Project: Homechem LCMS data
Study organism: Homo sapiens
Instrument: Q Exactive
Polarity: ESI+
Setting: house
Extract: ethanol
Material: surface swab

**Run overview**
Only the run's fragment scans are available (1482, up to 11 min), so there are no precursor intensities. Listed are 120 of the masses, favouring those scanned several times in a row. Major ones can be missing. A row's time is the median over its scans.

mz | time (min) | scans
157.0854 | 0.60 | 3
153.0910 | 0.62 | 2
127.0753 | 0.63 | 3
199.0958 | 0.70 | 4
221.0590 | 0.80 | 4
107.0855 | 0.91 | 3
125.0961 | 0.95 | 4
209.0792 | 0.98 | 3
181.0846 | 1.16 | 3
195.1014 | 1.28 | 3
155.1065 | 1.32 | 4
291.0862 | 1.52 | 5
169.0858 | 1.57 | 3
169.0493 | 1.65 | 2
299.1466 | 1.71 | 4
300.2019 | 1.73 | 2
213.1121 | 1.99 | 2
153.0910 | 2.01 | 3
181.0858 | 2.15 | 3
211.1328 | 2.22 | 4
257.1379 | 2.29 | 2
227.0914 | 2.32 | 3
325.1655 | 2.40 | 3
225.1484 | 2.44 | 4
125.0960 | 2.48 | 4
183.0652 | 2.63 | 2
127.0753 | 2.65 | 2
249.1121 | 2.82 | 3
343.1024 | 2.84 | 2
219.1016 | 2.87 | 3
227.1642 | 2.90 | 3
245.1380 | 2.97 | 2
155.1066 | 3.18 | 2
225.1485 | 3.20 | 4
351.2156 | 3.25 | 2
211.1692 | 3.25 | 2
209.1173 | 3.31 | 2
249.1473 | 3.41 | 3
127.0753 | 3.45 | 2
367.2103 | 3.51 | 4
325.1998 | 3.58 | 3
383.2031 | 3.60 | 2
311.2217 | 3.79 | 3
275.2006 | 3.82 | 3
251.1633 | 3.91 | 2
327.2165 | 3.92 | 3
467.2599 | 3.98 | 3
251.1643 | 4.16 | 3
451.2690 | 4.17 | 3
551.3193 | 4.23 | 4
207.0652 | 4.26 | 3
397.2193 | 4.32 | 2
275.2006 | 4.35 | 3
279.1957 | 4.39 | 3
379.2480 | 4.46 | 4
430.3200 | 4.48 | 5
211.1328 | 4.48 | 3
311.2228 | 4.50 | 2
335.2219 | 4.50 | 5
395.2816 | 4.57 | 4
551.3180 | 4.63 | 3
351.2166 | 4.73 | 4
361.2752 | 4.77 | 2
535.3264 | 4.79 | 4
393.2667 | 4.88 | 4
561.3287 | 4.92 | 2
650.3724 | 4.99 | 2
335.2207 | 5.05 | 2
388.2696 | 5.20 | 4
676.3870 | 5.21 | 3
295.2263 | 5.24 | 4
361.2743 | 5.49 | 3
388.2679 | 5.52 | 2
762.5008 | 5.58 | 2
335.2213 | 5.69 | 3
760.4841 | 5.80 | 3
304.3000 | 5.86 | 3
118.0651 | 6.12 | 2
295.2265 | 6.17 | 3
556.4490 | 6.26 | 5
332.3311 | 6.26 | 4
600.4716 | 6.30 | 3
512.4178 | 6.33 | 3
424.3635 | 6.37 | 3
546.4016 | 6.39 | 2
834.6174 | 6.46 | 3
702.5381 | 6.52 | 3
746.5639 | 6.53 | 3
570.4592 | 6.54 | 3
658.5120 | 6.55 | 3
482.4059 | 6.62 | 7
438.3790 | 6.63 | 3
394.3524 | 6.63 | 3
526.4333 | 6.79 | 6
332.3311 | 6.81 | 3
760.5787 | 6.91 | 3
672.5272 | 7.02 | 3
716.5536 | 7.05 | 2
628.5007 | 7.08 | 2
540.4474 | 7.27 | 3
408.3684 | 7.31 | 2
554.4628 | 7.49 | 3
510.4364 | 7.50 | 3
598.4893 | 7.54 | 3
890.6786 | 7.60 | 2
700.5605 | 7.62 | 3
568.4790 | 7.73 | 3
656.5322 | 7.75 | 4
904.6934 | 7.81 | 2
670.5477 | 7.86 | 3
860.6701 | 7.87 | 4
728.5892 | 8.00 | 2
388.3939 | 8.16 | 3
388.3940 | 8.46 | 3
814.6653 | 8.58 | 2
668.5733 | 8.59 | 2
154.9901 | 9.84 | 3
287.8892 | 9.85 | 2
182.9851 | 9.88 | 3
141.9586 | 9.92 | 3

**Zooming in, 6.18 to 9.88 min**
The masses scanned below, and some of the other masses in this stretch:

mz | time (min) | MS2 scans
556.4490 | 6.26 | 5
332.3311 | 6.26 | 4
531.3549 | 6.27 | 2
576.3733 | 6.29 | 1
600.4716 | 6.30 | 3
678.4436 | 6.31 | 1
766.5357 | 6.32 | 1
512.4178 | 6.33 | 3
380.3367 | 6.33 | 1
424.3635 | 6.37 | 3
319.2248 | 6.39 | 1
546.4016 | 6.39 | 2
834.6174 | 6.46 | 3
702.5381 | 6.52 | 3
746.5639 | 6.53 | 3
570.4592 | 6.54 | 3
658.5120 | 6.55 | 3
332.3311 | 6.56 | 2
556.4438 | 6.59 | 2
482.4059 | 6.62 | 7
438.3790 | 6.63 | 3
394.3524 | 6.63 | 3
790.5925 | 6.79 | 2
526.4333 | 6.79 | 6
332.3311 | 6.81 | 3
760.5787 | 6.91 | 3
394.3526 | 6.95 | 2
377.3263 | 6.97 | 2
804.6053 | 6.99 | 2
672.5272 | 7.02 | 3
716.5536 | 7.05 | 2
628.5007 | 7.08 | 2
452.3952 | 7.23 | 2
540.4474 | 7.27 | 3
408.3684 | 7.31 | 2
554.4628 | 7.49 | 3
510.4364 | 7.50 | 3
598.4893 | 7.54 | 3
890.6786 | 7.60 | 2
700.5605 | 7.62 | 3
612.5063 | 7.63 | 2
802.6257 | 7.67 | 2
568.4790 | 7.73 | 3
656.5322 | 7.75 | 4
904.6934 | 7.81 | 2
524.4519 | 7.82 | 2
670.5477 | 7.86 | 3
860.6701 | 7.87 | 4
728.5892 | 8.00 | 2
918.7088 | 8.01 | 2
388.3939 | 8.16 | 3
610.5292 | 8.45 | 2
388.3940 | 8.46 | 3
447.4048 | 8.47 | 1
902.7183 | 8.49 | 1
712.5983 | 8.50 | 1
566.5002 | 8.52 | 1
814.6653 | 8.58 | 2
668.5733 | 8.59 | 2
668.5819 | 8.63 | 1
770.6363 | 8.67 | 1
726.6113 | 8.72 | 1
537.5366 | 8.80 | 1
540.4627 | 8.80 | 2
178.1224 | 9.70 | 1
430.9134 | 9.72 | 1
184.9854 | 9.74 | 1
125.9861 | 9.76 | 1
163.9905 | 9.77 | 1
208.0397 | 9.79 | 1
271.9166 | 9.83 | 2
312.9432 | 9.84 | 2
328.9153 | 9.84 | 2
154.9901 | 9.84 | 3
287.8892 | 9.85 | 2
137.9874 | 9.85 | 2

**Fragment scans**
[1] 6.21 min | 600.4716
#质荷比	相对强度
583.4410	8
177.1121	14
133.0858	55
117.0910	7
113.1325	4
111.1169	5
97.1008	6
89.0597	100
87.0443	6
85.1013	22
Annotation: Small ions: 133.0858 C6H13O3+, 117.0910 C6H13O2+, 111.1169 C8H15+, 97.1008 C7H13+, 89.0597 C4H9O2+, 87.0443 C4H7O2+, 85.1013 C6H13+. Commonly read as 133.0858 (polyethylene glycol unit), 89.0597 (polyethylene glycol unit), though other structures fit. Formula: undetermined. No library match.

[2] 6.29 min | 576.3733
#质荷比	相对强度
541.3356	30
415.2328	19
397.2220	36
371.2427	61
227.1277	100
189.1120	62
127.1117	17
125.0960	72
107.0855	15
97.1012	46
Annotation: Tentative composition C29H54NO10+.
Fragment ions: 541.3356: C29H49O9+; 415.2328: C21H35O8+; 371.2427: C20H35O6+; 227.1277: C12H19O4+; 189.1120: C9H17O4+; 127.1117: C8H15O+; 125.0960: C8H13O+; 107.0855: C8H11+; 97.1012: C7H13+

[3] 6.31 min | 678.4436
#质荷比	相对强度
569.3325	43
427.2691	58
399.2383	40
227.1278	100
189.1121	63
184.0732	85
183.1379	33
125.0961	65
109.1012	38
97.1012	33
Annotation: Small ions: 125.0961 C8H13O+, 109.1012 C8H13+, 97.1012 C7H13+. Formula: undetermined. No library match.

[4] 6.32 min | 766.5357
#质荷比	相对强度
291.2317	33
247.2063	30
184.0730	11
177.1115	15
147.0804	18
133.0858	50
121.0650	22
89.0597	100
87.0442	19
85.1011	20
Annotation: [M+NH4]+ of C39H72O13; a weak lead is CCCCCCCCCc1ccc(OCCOCCOCCOCCOCCOCCOCCOCCOCCOCCOCCOCCO)cc1 or something close to it. Confidence 0.52.
Fragment ions: 291.2317: C19H31O2+; 247.2063: C17H27O+; 177.1115: C8H17O4+; 147.0804: C10H11O+; 133.0858: C6H13O3+; 121.0650: C8H9O+; 89.0597: C4H9O2+; 87.0442: C4H7O2+; 85.1011: C6H13+
Chance of each structure for C39H72O13 [M+NH4]+: CCCCCCCCCc1ccc(OCCOCCOCCOCCOCCOCCOCCOCCOCCOCCOCCOCCO)cc1 33%; CCCCCCC(C)(C)c1ccc(OCCOCCOCCOCCOCCOCCOCCOCCOCCOCCOCCOCCO)cc1 4%; other 63%

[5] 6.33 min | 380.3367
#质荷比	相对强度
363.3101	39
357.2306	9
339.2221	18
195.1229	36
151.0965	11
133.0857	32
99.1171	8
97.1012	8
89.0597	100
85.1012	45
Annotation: Likely 3,6,9,12-Tetraoxatetracosan-1-ol, CCCCCCCCCCCCOCCOCCOCCOCCO or a close isomer (C20H42O5, [M+NH4]+). Confidence 0.81. Class: Organooxygen compounds.
Fragment ions: 363.3101: C20H43O5+; 195.1229: C8H19O5+; 151.0965: C6H15O4+; 99.1171: C7H15+; 97.1012: C7H13+; 85.1012: C6H13+

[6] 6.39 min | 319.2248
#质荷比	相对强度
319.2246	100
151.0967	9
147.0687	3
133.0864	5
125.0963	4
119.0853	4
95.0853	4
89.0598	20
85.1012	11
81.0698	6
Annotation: Ion C18H32NaO3+, likely [M+Na]+ of C18H32O3; structure open. Another ion of the same compound would help confirm this. Confidence 0.86.
Fragment ions: 319.2246: precursor; 125.0963: C8H13O+; 119.0853: C9H11+; 95.0853: C7H11+; 85.1012: C6H13+; 81.0698: C6H9+

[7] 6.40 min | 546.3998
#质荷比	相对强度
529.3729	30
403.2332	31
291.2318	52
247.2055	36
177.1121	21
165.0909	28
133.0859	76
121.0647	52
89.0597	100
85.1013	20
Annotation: [M+NH4]+ of C29H52O8; a weak lead is CCCCCCCCCc1ccc(OCCOCCOCCOCCOCCOCCOCCO)cc1 or something close to it. Confidence 0.52. Class: Benzene and substituted derivatives.
Fragment ions: 529.3729: C29H53O8+; 403.2332: C20H35O8+; 291.2318: C19H31O2+; 247.2055: C17H27O+; 165.0909: C10H13O2+; 121.0647: C8H9O+; 85.1013: C6H13+
Chance of each structure for C29H52O8 [M+NH4]+: CCCCCCCCCc1ccc(OCCOCCOCCOCCOCCOCCOCCO)cc1 22%; CCCCCCC(C)(C)c1ccc(OCCOCCOCCOCCOCCOCCOCCO)cc1 18%; other 60%

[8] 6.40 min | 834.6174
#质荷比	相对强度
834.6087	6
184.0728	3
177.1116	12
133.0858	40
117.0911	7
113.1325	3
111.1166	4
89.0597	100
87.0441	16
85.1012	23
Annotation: [M+NH4]+ of C41H84O15; a weak lead is CCCCCCCCCCCCCOCCOCCOCCOCCOCCOCCOCCOCCOCCOCCOCCOCCOCCOCCO or something close to it. Confidence 0.51. Class: Organooxygen compounds.
Fragment ions: 834.6087: precursor; 177.1116: C8H17O4+; 133.0858: C6H13O3+; 117.0911: C6H13O2+; 89.0597: C4H9O2+; 87.0441: C4H7O2+; 85.1012: C6H13+
Chance of each structure for C41H84O15 [M+NH4]+: CCCCCCCCCCCCCOCCOCCOCCOCCOCCOCCOCCOCCOCCOCCOCCOCCOCCOCCO 37%; CC(C)CCCCCCCCCCOCCOCCOCCOCCOCCOCCOCCOCCOCCOCCOCCOCCOCCOCCO 5%; other 58%

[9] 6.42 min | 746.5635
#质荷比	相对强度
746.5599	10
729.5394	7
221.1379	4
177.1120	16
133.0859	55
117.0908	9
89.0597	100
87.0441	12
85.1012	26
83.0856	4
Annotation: [M+NH4]+ of C37H76O13; a weak lead is CCCCCCCCCCCCCOCCOCCOCCOCCOCCOCCOCCOCCOCCOCCOCCOCCO or something close to it. Confidence 0.51.
Fragment ions: 746.5599: precursor; 177.1120: C8H17O4+; 133.0859: C6H13O3+; 117.0908: C6H13O2+; 89.0597: C4H9O2+; 87.0441: C4H7O2+; 85.1012: C6H13+
Chance of each structure for C37H76O13 [M+NH4]+: CCCCCCCCCCCCCOCCOCCOCCOCCOCCOCCOCCOCCOCCOCCOCCOCCO 37%; CC(C)CCCCCCCCCCOCCOCCOCCOCCOCCOCCOCCOCCOCCOCCOCCOCCO 4%; other 59%

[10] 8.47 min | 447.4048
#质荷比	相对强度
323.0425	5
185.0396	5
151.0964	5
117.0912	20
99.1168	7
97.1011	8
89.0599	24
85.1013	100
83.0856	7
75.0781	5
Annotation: [M+H]+ of C26H54O5; a weak lead is 2-[2-[2-(2-octadecoxyethoxy)ethoxy]ethoxy]ethanol, CCCCCCCCCCCCCCCCCCOCCOCCOCCOCCO or something close to it. Confidence 0.51. Class: Organooxygen compounds.
Fragment ions: 151.0964: C6H15O4+; 117.0912: C6H13O2+; 99.1168: C7H15+; 97.1011: C7H13+; 85.1013: C6H13+; 83.0856: C6H11+
Chance of each structure for C26H54O5 [M+H]+: 2-[2-[2-(2-octadecoxyethoxy)ethoxy]ethoxy]ethanol, CCCCCCCCCCCCCCCCCCOCCOCCOCCOCCO 24%; 1-[2-[2-[2-(2-ethoxyethoxy)ethoxy]ethoxy]ethoxy]hexadecane, CCCCCCCCCCCCCCCCOCCOCCOCCOCCOCC 5%; CCCCCCCCCCCCCCOCC(C)OCC(C)OCC(C)OCC(C)O (in silico) 4%; other 67%

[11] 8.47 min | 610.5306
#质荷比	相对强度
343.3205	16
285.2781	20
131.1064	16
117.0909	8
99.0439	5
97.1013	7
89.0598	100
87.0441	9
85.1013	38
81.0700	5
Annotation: Small ions: 131.1064 C7H15O2+, 117.0909 C6H13O2+, 97.1013 C7H13+, 89.0598 C4H9O2+, 87.0441 C4H7O2+, 85.1013 C6H13+. Commonly read as 89.0598 (polyethylene glycol unit), though other structures fit. Formula: undetermined. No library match.

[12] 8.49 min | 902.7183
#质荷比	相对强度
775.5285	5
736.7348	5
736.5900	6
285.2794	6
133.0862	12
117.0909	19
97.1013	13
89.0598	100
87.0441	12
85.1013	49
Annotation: Small ions: 133.0862 C6H13O3+, 117.0909 C6H13O2+, 97.1013 C7H13+, 89.0598 C4H9O2+, 87.0441 C4H7O2+, 85.1013 C6H13+. Commonly read as 89.0598 (polyethylene glycol unit), though other structures fit. Formula: undetermined. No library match.

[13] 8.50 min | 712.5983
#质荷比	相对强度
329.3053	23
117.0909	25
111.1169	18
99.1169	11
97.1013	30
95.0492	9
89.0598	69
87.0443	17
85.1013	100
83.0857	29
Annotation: Small ions: 117.0909 C6H13O2+, 111.1169 C8H15+, 99.1169 C7H15+, 97.1013 C7H13+, 95.0492 C6H7O+, 89.0598 C4H9O2+, 87.0443 C4H7O2+, 85.1013 C6H13+, 83.0857 C6H11+. Commonly read as 89.0598 (polyethylene glycol unit), though other structures fit. Tentative formulas, best first: C42H83NO5P+ 0.18. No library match.

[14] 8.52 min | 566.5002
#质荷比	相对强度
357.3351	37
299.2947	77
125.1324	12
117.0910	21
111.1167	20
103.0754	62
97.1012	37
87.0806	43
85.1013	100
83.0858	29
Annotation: [M+NH4]+ of C31H64O7; a weak lead is CCCCCCCCCCCCCCCOCC(C)OCC(C)OCC(C)OCC(C)OCCOCCO or something close to it. Confidence 0.51. Class: Organooxygen compounds.
Fragment ions: 299.2947: C19H39O2+; 125.1324: C9H17+; 117.0910: C6H13O2+; 111.1167: C8H15+; 103.0754: C5H11O2+; 97.1012: C7H13+; 87.0806: C5H11O+; 85.1013: C6H13+; 83.0858: C6H11+

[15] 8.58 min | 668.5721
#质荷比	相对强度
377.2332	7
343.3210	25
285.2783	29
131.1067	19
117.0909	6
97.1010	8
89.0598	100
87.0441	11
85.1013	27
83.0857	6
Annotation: Small ions: 131.1067 C7H15O2+, 117.0909 C6H13O2+, 97.1010 C7H13+, 89.0598 C4H9O2+, 87.0441 C4H7O2+, 85.1013 C6H13+, 83.0857 C6H11+. Commonly read as 89.0598 (polyethylene glycol unit), though other structures fit. Tentative formulas, best first: C42H74N3O3+ 0.11. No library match.

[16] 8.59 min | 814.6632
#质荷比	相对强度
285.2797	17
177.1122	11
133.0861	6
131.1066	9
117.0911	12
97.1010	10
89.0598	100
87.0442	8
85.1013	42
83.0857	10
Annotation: [M+NH4]+ of C43H88O12; a weak lead is CCCCCCCCCCCCCCCCCCOCCOCCOCCCCCOCCOCCOCCOCCOCCOCCOCCOCCO or something close to it. Confidence 0.51.
Fragment ions: 285.2797: C18H37O2+; 131.1066: C7H15O2+; 117.0911: C6H13O2+; 97.1010: C7H13+; 87.0442: C4H7O2+; 85.1013: C6H13+; 83.0857: C6H11+

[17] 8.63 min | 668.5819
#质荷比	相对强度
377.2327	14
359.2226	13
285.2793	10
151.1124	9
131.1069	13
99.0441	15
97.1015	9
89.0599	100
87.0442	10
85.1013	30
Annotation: Tentative formulas, best first: C40H78NO6+ 0.84. The first would be C40H74O6 as [M+NH4]+. Under C40H78NO6+: fragment formulas: 285.2793 C18H37O2+, 151.1124 C10H15O+, 131.1069 C7H15O2+, 99.0441 C5H7O2+, 97.1015 C7H13+, 87.0442 C4H7O2+, 85.1013 C6H13+. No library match.

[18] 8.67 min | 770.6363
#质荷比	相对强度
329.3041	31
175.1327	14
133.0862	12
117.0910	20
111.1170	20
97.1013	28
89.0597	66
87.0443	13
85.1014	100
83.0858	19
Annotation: Tentative composition C41H88NO11+. Confidence 0.57.
Fragment ions: 329.3041: C20H41O3+; 175.1327: C9H19O3+; 117.0910: C6H13O2+; 111.1170: C8H15+; 97.1013: C7H13+; 87.0443: C4H7O2+; 85.1014: C6H13+; 83.0858: C6H11+

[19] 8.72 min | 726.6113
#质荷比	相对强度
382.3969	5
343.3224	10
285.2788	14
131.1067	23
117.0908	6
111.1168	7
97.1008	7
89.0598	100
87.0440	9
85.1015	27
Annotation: Small ions: 131.1067 C7H15O2+, 117.0908 C6H13O2+, 111.1168 C8H15+, 97.1008 C7H13+, 89.0598 C4H9O2+, 87.0440 C4H7O2+, 85.1015 C6H13+. Commonly read as 89.0598 (polyethylene glycol unit), though other structures fit. Formula: undetermined. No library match.

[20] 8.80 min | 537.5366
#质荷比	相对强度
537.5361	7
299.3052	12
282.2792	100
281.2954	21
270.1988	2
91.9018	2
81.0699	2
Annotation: Likely N-[2-(hexadecanoylamino)ethyl]hexadecanamide, CCCCCCCCCCCCCCCC(=O)NCCNC(=O)CCCCCCCCCCCCCCC or a close isomer (C34H68N2O2, [M+H]+). Confidence 0.73. Class: Fatty Acyls.
Fragment ions: 537.5361: precursor; 299.3052: C18H39N2O+; 282.2792: C18H36NO+; 281.2954: C18H37N2+

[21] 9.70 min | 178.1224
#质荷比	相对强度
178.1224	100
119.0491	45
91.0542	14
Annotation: Composition C11H16NO+; not identified further. Confidence 1.00.
Fragment ions: 178.1224: precursor; 119.0491: C8H7O+; 91.0542: C7H7+
Chance of each structure for C11H16NO [M]+: trimethyl(phenacyl)azanium, C[N+](C)(C)CC(=O)c1ccccc1 28%; (2-formylphenyl)methyl-trimethylazanium, C[N+](C)(C)Cc1ccccc1C=O 18%; [(E)-2-(4-hydroxyphenyl)ethenyl]-trimethylazanium, C[N+](C)(C)C=Cc1ccc(O)cc1 13%; trimethyl-(4-methylbenzoyl)azanium, Cc1ccc(C(=O)[N+](C)(C)C)cc1 5%; other 36%

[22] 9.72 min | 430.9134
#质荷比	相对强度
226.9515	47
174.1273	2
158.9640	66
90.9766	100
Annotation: Reads as salt cluster ion. Confidence 0.84.

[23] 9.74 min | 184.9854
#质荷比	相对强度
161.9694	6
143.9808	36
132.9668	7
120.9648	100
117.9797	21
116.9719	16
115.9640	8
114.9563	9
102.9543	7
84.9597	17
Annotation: Reads as inorganic or metal-containing ion. Confidence 0.80.

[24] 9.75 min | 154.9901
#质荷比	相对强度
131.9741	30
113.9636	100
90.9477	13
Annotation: Reads as inorganic or metal-containing ion. Confidence 0.80.

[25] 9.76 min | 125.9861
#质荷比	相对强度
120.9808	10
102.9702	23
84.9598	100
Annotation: Reads as calcium adduct ion (CaC3H4NO2+). Confidence 0.65.

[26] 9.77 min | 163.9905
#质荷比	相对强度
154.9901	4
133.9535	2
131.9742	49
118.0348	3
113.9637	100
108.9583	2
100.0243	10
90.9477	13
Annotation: Reads as inorganic or metal-containing ion. Confidence 0.80.

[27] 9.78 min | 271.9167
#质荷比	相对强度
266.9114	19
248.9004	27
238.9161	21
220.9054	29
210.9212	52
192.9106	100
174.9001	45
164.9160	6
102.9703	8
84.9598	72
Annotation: Reads as inorganic or metal-containing ion. Confidence 0.80.

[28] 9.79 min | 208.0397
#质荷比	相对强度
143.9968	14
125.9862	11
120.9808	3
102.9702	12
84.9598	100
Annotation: Reads as calcium adduct ion (CaC7H10N3O2+). Confidence 0.80.

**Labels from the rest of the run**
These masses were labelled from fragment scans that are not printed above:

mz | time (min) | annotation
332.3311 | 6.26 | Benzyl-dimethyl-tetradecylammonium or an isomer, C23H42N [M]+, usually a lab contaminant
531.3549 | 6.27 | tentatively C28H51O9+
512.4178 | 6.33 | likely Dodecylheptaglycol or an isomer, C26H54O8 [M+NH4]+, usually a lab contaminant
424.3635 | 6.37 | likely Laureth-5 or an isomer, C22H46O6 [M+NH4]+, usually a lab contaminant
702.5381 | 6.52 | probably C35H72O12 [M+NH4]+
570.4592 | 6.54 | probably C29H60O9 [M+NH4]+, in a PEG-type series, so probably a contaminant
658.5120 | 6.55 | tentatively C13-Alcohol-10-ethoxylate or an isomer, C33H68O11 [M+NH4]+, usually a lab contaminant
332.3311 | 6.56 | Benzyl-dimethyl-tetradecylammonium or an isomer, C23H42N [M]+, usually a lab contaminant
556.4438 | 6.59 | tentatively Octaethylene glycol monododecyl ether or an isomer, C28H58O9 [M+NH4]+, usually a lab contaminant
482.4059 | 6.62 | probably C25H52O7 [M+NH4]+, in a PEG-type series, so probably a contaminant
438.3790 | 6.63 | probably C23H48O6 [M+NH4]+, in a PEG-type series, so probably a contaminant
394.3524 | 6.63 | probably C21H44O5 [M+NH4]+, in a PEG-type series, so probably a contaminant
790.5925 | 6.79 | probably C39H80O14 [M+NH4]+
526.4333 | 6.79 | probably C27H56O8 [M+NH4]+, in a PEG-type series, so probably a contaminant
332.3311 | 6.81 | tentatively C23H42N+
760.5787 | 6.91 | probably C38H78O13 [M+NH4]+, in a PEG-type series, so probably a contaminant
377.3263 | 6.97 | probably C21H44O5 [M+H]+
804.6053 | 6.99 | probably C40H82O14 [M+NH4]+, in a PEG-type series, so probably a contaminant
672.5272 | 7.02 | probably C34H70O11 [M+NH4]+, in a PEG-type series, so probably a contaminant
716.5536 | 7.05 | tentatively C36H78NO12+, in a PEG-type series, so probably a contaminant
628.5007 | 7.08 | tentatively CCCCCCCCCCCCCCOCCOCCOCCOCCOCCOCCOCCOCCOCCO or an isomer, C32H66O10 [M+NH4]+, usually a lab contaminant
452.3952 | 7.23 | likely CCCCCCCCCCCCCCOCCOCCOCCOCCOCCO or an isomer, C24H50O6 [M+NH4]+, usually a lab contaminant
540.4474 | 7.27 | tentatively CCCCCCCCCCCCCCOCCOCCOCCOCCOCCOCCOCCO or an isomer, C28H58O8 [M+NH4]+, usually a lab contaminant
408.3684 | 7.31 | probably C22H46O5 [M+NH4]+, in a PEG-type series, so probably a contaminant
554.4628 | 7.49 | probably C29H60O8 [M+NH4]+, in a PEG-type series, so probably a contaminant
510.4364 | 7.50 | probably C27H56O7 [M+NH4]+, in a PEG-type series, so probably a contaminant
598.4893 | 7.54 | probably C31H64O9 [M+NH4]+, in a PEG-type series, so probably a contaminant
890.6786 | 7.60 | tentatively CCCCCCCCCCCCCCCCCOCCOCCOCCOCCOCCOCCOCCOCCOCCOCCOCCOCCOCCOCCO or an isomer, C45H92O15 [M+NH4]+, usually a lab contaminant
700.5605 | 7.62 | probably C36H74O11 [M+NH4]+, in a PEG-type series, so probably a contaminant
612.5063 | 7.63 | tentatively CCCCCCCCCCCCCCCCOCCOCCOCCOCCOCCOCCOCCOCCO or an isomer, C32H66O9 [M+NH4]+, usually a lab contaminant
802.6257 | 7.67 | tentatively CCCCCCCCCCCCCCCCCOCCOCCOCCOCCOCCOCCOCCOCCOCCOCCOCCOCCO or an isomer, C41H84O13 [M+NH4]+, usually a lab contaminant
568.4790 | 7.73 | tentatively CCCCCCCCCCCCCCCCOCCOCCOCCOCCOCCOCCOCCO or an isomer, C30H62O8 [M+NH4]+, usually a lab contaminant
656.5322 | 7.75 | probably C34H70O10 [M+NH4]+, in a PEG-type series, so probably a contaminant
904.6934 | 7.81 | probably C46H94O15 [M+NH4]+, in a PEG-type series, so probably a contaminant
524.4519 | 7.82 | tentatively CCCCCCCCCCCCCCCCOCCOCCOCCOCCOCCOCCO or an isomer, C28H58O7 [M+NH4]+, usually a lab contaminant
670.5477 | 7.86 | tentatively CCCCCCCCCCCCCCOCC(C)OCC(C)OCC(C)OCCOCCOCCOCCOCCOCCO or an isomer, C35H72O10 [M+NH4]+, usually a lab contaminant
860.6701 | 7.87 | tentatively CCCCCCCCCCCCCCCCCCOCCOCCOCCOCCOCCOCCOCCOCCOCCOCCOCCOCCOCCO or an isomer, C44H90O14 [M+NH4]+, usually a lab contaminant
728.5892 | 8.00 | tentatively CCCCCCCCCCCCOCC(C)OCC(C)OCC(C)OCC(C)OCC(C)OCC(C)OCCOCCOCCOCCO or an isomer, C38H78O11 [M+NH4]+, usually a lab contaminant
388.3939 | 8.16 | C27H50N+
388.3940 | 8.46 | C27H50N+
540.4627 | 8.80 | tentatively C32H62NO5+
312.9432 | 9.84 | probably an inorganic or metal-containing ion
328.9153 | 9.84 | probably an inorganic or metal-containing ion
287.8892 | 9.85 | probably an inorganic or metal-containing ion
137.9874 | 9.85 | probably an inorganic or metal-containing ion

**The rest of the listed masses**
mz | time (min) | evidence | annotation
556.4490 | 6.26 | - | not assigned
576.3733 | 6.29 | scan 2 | tentatively C29H54NO10+
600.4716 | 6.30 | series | likely a PEG-type polymer or detergent, one of a series with steps of C2H4O
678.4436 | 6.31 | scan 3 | not assigned
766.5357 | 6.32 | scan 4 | tentatively CCCCCCCCCc1ccc(OCCOCCOCCOCCOCCOCCOCCOCCOCCOCCOCCOCCO)cc1 or an isomer, C39H72O13 [M+NH4]+, usually a lab contaminant
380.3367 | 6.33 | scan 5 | likely 3,6,9,12-Tetraoxatetracosan-1-ol or an isomer, C20H42O5 [M+NH4]+, usually a lab contaminant
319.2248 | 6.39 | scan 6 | probably C18H32O3 [M+Na]+
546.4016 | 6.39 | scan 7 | tentatively CCCCCCCCCc1ccc(OCCOCCOCCOCCOCCOCCOCCO)cc1 or an isomer, C29H52O8 [M+NH4]+, usually a lab contaminant
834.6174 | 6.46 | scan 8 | tentatively CCCCCCCCCCCCCOCCOCCOCCOCCOCCOCCOCCOCCOCCOCCOCCOCCOCCOCCO or an isomer, C41H84O15 [M+NH4]+, usually a lab contaminant
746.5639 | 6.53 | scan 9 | tentatively CCCCCCCCCCCCCOCCOCCOCCOCCOCCOCCOCCOCCOCCOCCOCCOCCO or an isomer, C37H76O13 [M+NH4]+, usually a lab contaminant
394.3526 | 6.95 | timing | probably [M+NH4]+ of the molecule that gives 377.3263 (C21H44O5)
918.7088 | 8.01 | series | likely a PEG-type polymer or detergent, one of a series with steps of C2H4O
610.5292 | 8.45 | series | likely a PEG-type polymer or detergent, one of a series with steps of C2H4O
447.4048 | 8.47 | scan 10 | tentatively 2-[2-[2-(2-octadecoxyethoxy)ethoxy]ethoxy]ethanol or an isomer, C26H54O5 [M+H]+, usually a lab contaminant
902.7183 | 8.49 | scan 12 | not assigned
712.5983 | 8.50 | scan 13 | not assigned
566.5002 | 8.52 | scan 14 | tentatively CCCCCCCCCCCCCCCOCC(C)OCC(C)OCC(C)OCC(C)OCCOCCO or an isomer, C31H64O7 [M+NH4]+, usually a lab contaminant
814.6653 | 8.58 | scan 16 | tentatively CCCCCCCCCCCCCCCCCCOCCOCCOCCCCCOCCOCCOCCOCCOCCOCCOCCOCCO or an isomer, C43H88O12 [M+NH4]+, usually a lab contaminant
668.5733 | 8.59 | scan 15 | not assigned
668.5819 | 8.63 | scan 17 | not assigned
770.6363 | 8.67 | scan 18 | tentatively C41H88NO11+
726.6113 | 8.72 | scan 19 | not assigned
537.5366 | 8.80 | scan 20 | likely N-[2-(hexadecanoylamino)ethyl]hexadecanamide or an isomer, C34H68N2O2 [M+H]+, usually a lab contaminant
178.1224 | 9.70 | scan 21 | C11H16NO+
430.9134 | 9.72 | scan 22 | probably a salt cluster ion
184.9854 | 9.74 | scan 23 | probably an inorganic or metal-containing ion
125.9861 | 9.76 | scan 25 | probably a calcium adduct ion
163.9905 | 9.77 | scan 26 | probably an inorganic or metal-containing ion
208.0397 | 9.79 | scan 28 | probably a calcium adduct ion
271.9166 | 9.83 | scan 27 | probably an inorganic or metal-containing ion
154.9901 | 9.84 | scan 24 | probably an inorganic or metal-containing ion

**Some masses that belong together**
- At 6.97 min, 2 masses probably come from one molecule, C21H44O5: 377.3263 [M+H]+ and 394.3526 [M+NH4]+.